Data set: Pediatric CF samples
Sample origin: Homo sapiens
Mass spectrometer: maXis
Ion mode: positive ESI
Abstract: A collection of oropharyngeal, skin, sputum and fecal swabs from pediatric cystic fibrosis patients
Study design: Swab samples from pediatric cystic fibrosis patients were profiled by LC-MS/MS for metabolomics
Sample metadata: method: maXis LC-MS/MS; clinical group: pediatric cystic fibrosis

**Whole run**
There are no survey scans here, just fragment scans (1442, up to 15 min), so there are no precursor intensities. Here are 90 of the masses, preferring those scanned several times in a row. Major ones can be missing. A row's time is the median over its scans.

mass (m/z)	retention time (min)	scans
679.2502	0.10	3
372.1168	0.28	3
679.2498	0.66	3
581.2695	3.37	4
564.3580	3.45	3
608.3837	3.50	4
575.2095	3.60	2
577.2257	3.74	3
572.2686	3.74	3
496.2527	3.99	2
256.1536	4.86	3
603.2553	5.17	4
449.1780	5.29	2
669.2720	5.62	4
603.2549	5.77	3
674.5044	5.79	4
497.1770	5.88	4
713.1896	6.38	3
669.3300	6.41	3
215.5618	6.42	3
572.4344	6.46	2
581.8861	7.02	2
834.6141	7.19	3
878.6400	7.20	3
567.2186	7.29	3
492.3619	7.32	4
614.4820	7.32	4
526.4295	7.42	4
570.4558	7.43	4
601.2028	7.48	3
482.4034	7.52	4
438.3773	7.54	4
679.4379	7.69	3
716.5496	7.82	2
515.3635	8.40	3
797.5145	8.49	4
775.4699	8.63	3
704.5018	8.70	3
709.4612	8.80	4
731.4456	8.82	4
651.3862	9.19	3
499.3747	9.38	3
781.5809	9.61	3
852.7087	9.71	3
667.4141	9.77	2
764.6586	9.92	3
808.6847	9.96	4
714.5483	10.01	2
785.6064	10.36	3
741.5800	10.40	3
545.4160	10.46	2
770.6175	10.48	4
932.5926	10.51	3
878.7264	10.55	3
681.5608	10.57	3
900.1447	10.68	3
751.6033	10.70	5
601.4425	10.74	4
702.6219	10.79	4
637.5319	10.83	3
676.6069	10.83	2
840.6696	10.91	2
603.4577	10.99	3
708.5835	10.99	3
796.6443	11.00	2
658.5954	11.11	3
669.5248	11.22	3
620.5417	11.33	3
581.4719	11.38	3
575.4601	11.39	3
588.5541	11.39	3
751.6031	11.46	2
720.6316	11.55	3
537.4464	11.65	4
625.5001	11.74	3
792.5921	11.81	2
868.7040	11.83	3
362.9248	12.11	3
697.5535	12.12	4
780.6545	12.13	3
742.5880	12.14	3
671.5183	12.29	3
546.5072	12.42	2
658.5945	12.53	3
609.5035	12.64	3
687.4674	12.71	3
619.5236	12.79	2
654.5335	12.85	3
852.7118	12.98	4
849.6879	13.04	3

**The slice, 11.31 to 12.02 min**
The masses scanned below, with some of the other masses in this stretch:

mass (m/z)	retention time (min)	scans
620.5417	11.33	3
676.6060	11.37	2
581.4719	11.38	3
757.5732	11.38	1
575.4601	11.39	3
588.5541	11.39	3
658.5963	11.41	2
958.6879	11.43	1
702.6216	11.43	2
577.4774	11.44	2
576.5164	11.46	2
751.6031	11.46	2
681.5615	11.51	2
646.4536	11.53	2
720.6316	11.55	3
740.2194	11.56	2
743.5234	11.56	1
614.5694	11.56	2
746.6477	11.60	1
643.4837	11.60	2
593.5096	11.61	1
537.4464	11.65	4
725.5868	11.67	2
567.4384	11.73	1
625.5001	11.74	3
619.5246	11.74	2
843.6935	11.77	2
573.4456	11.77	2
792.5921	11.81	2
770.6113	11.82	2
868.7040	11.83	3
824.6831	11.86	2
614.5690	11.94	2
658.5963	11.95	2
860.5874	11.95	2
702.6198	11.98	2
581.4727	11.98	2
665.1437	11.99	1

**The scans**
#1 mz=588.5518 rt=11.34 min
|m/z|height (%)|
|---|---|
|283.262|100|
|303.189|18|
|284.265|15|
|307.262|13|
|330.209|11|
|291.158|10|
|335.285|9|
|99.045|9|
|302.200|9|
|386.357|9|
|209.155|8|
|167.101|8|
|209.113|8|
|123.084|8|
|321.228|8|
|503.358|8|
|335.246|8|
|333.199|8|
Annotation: Likely formula C35H70O5 ([M+NH4]+, ion C35H74NO5+). A better scan would help confirm this.
Ranked candidates for C35H70O5 [M+NH4]+:
  2-[2-(2-tridecoxyethoxy)ethoxy]ethyl hexadecanoate, CCCCCCCCCCCCCCCC(=O)OCCOCCOCCOCCCCCCCCCCCCC (0.42)
  not listed (0.58)
Fragment ions:
  283.262 = C18H35O2+
  307.262 = C20H35O2+

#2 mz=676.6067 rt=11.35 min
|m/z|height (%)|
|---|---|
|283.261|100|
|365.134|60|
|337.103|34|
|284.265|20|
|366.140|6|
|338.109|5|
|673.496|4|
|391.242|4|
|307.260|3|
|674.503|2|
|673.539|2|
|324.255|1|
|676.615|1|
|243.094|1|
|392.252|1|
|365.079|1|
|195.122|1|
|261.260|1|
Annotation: [M+NH4]+ of C39H78O7; probably CCCCCCCCCCCCCCCC(=O)OCCOCCOCCOCCOCCOCCCCCCCCCCCCC or a near isomer.

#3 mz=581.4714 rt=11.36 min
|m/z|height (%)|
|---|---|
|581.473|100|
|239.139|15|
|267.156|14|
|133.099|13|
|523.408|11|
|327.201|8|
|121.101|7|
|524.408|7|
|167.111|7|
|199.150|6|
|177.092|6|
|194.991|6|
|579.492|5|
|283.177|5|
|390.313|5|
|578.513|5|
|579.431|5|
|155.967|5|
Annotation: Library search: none. Formula: undetermined. By mass alone: 121.101 C9H13+.

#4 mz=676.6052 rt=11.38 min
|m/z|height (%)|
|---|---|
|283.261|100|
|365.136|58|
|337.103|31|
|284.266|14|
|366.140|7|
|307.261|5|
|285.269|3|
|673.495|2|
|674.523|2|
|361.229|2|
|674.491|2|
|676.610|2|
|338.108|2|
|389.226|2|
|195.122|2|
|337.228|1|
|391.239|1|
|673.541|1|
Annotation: [M+NH4]+ of C39H78O7; probably CCCCCCCCCCCCCCCC(=O)OCCOCCOCCOCCOCCOCCCCCCCCCCCCC or a near isomer.

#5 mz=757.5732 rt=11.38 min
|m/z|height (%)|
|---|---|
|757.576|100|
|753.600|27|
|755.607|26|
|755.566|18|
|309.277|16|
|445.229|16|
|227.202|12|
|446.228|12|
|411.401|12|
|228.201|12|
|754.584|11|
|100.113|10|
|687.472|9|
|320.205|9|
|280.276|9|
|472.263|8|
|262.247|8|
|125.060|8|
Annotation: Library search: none. Formula: undetermined. By mass alone: 125.060 C7H9O2+.

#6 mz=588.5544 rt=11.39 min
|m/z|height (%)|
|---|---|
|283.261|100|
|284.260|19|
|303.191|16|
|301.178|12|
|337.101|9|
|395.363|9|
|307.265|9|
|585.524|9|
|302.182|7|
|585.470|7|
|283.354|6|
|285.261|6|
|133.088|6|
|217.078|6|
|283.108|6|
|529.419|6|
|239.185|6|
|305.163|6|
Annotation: Likely formula C35H70O5 ([M+NH4]+, ion C35H74NO5+). A better scan would help confirm this.
Ranked candidates for C35H70O5 [M+NH4]+:
  2-[2-(2-tridecoxyethoxy)ethoxy]ethyl hexadecanoate, CCCCCCCCCCCCCCCC(=O)OCCOCCOCCOCCCCCCCCCCCCC (0.42)
  not listed (0.58)
Fragment ions:
  283.261 = C18H35O2+

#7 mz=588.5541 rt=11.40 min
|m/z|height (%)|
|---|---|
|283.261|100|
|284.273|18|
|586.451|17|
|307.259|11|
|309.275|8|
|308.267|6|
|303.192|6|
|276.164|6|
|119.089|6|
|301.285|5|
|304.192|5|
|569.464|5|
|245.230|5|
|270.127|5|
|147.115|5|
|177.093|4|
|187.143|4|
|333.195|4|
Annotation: Likely formula C35H70O5 ([M+NH4]+, ion C35H74NO5+). A better scan would help confirm this.
Ranked candidates for C35H70O5 [M+NH4]+:
  2-[2-(2-tridecoxyethoxy)ethoxy]ethyl hexadecanoate, CCCCCCCCCCCCCCCC(=O)OCCOCCOCCOCCCCCCCCCCCCC (0.42)
  not listed (0.58)
Fragment ions:
  283.261 = C18H35O2+

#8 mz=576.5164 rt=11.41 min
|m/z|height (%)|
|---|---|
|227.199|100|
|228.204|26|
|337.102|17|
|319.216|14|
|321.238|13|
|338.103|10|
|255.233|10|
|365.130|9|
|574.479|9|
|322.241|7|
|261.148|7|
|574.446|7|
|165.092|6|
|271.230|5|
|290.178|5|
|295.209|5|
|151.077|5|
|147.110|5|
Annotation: Likely formula C33H66O6 ([M+NH4]+, ion C33H70NO6+). A better scan would help confirm this.
Ranked candidates for C33H66O6 [M+NH4]+:
  2-[2-[2-(2-tridecoxyethoxy)ethoxy]ethoxy]ethyl dodecanoate, CCCCCCCCCCCCCOCCOCCOCCOCCOC(=O)CCCCCCCCCCC (0.39)
  not listed (0.61)
Fragment ions:
  227.199 = C14H27O2+
  295.209 = C14H31O6+

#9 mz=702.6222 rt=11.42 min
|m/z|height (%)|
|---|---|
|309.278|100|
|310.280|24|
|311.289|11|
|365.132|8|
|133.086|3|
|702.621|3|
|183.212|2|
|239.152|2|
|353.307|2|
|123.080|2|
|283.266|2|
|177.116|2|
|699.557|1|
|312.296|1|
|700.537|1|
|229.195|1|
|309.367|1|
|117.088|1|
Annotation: Tentative composition C41H84NO7+.
Fragment ions:
  309.278 = C20H37O2+
  702.621 = C41H84NO7+ (precursor)

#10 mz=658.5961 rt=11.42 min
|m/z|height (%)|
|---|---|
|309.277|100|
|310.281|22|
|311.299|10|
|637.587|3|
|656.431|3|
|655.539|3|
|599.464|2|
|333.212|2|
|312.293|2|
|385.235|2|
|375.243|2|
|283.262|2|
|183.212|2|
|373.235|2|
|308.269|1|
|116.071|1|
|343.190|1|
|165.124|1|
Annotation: Tentative composition C39H80NO6+.
Ranked candidates for C39H76O6 [M+NH4]+:
  CCCCCCCCC=CCCCCCCCC(=O)OCCOCCOCCOCCOCCCCCCCCCCCCC (in silico) (0.15)
  not listed (0.85)
Fragment ions:
  309.277 = C20H37O2+

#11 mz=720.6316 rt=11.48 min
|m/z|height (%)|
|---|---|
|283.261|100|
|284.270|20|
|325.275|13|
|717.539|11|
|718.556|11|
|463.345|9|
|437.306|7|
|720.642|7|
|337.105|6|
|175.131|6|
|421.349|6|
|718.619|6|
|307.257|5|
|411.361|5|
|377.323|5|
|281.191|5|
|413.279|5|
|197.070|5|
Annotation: Tentative composition C41H86NO8+. A better scan would help confirm this.

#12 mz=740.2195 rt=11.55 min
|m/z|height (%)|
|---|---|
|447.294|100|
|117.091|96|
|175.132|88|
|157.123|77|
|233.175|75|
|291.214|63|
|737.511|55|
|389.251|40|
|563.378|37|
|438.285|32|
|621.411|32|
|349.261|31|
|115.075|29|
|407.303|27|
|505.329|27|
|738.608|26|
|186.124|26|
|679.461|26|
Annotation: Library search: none. Formula: undetermined. By mass alone: 157.123 C9H17O2+, 117.091 C6H13O2+.

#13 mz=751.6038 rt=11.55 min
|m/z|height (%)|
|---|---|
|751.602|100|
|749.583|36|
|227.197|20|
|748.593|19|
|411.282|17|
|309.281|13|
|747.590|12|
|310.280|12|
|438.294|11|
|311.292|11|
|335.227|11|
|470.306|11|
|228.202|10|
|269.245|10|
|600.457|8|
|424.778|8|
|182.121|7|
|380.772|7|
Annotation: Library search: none. Formula: undetermined.

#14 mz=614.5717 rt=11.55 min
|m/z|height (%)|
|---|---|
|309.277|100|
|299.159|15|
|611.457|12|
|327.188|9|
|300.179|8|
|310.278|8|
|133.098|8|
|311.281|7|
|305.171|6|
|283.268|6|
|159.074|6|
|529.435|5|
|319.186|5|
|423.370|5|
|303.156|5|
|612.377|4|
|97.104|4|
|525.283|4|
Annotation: Tentative composition C37H76NO5+.
Fragment ions:
  309.277 = C20H37O2+

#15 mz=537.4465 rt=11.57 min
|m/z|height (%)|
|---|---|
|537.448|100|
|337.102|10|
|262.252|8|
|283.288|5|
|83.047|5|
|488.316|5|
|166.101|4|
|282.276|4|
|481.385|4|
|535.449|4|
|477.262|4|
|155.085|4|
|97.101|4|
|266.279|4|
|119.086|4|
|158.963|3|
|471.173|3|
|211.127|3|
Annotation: Ion formula C31H62NaO5+; adduct and structure open. This ion alone may not settle the call.

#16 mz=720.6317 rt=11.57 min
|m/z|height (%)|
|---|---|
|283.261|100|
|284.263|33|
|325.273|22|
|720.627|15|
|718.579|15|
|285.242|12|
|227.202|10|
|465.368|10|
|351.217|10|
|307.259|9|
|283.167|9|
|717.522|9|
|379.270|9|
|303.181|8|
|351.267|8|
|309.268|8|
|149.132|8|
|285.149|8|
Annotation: Tentative composition C41H86NO8+. A better scan would help confirm this.

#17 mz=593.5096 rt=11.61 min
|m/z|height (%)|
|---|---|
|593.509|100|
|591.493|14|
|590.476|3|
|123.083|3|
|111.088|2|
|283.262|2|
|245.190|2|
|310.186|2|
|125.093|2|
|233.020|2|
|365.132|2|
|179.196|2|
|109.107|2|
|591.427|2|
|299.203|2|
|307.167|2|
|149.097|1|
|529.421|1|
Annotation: Tentative composition C35H70NaO5+. This ion alone may not settle the call.

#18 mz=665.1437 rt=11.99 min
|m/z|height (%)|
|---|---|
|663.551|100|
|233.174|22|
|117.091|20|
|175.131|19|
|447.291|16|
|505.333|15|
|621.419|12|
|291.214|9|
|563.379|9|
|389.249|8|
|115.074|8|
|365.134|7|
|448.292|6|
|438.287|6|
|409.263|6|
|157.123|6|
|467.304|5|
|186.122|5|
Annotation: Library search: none. Formula: undetermined. By mass alone: 157.123 C9H17O2+, 117.091 C6H13O2+.

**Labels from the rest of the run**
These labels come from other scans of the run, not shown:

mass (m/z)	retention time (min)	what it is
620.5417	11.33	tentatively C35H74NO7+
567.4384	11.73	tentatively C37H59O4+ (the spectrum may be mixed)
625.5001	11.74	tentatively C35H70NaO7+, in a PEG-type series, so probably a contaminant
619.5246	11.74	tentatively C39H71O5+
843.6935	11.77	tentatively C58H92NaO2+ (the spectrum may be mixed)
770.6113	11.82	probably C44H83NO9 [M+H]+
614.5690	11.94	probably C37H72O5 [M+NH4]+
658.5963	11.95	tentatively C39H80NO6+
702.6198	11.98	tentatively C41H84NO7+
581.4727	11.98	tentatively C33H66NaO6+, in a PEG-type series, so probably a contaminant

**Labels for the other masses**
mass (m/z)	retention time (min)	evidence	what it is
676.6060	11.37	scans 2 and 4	likely CCCCCCCCCCCCCCCC(=O)OCCOCCOCCOCCOCCOCCCCCCCCCCCCC or an isomer, C39H78O7 [M+NH4]+, usually a lab contaminant
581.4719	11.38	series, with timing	probably [M+Na]+ of the molecule that gives 576.5164 (C33H66O6)
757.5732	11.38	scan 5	unknown
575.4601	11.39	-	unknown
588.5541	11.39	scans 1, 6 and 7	probably C35H70O5 [M+NH4]+
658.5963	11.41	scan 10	tentatively C39H80NO6+
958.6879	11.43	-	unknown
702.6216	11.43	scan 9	tentatively C41H84NO7+
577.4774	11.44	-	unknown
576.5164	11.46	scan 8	probably C33H66O6 [M+NH4]+
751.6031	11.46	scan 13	unknown
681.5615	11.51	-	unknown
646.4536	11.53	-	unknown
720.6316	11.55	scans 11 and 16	tentatively C41H86NO8+
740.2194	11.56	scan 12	unknown
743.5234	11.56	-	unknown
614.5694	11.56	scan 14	tentatively C37H76NO5+
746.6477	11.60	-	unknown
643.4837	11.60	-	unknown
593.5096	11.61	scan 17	tentatively C35H70NaO5+
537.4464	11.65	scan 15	probably C31H62NaO5+, in a PEG-type series, so probably a contaminant
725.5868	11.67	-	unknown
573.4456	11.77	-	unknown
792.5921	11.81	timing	probably [M+Na]+ of the molecule that gives 770.6113 (C44H83NO9)
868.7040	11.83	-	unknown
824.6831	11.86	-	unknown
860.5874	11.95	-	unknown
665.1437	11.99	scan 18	unknown

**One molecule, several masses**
- At 11.46 min, 2 masses probably come from one molecule, C33H66O6: 576.5164 [M+NH4]+ and 581.4719 [M+Na]+.
- At 11.82 min, 2 masses probably come from one molecule, C44H83NO9: 770.6113 [M+H]+ and 792.5921 [M+Na]+.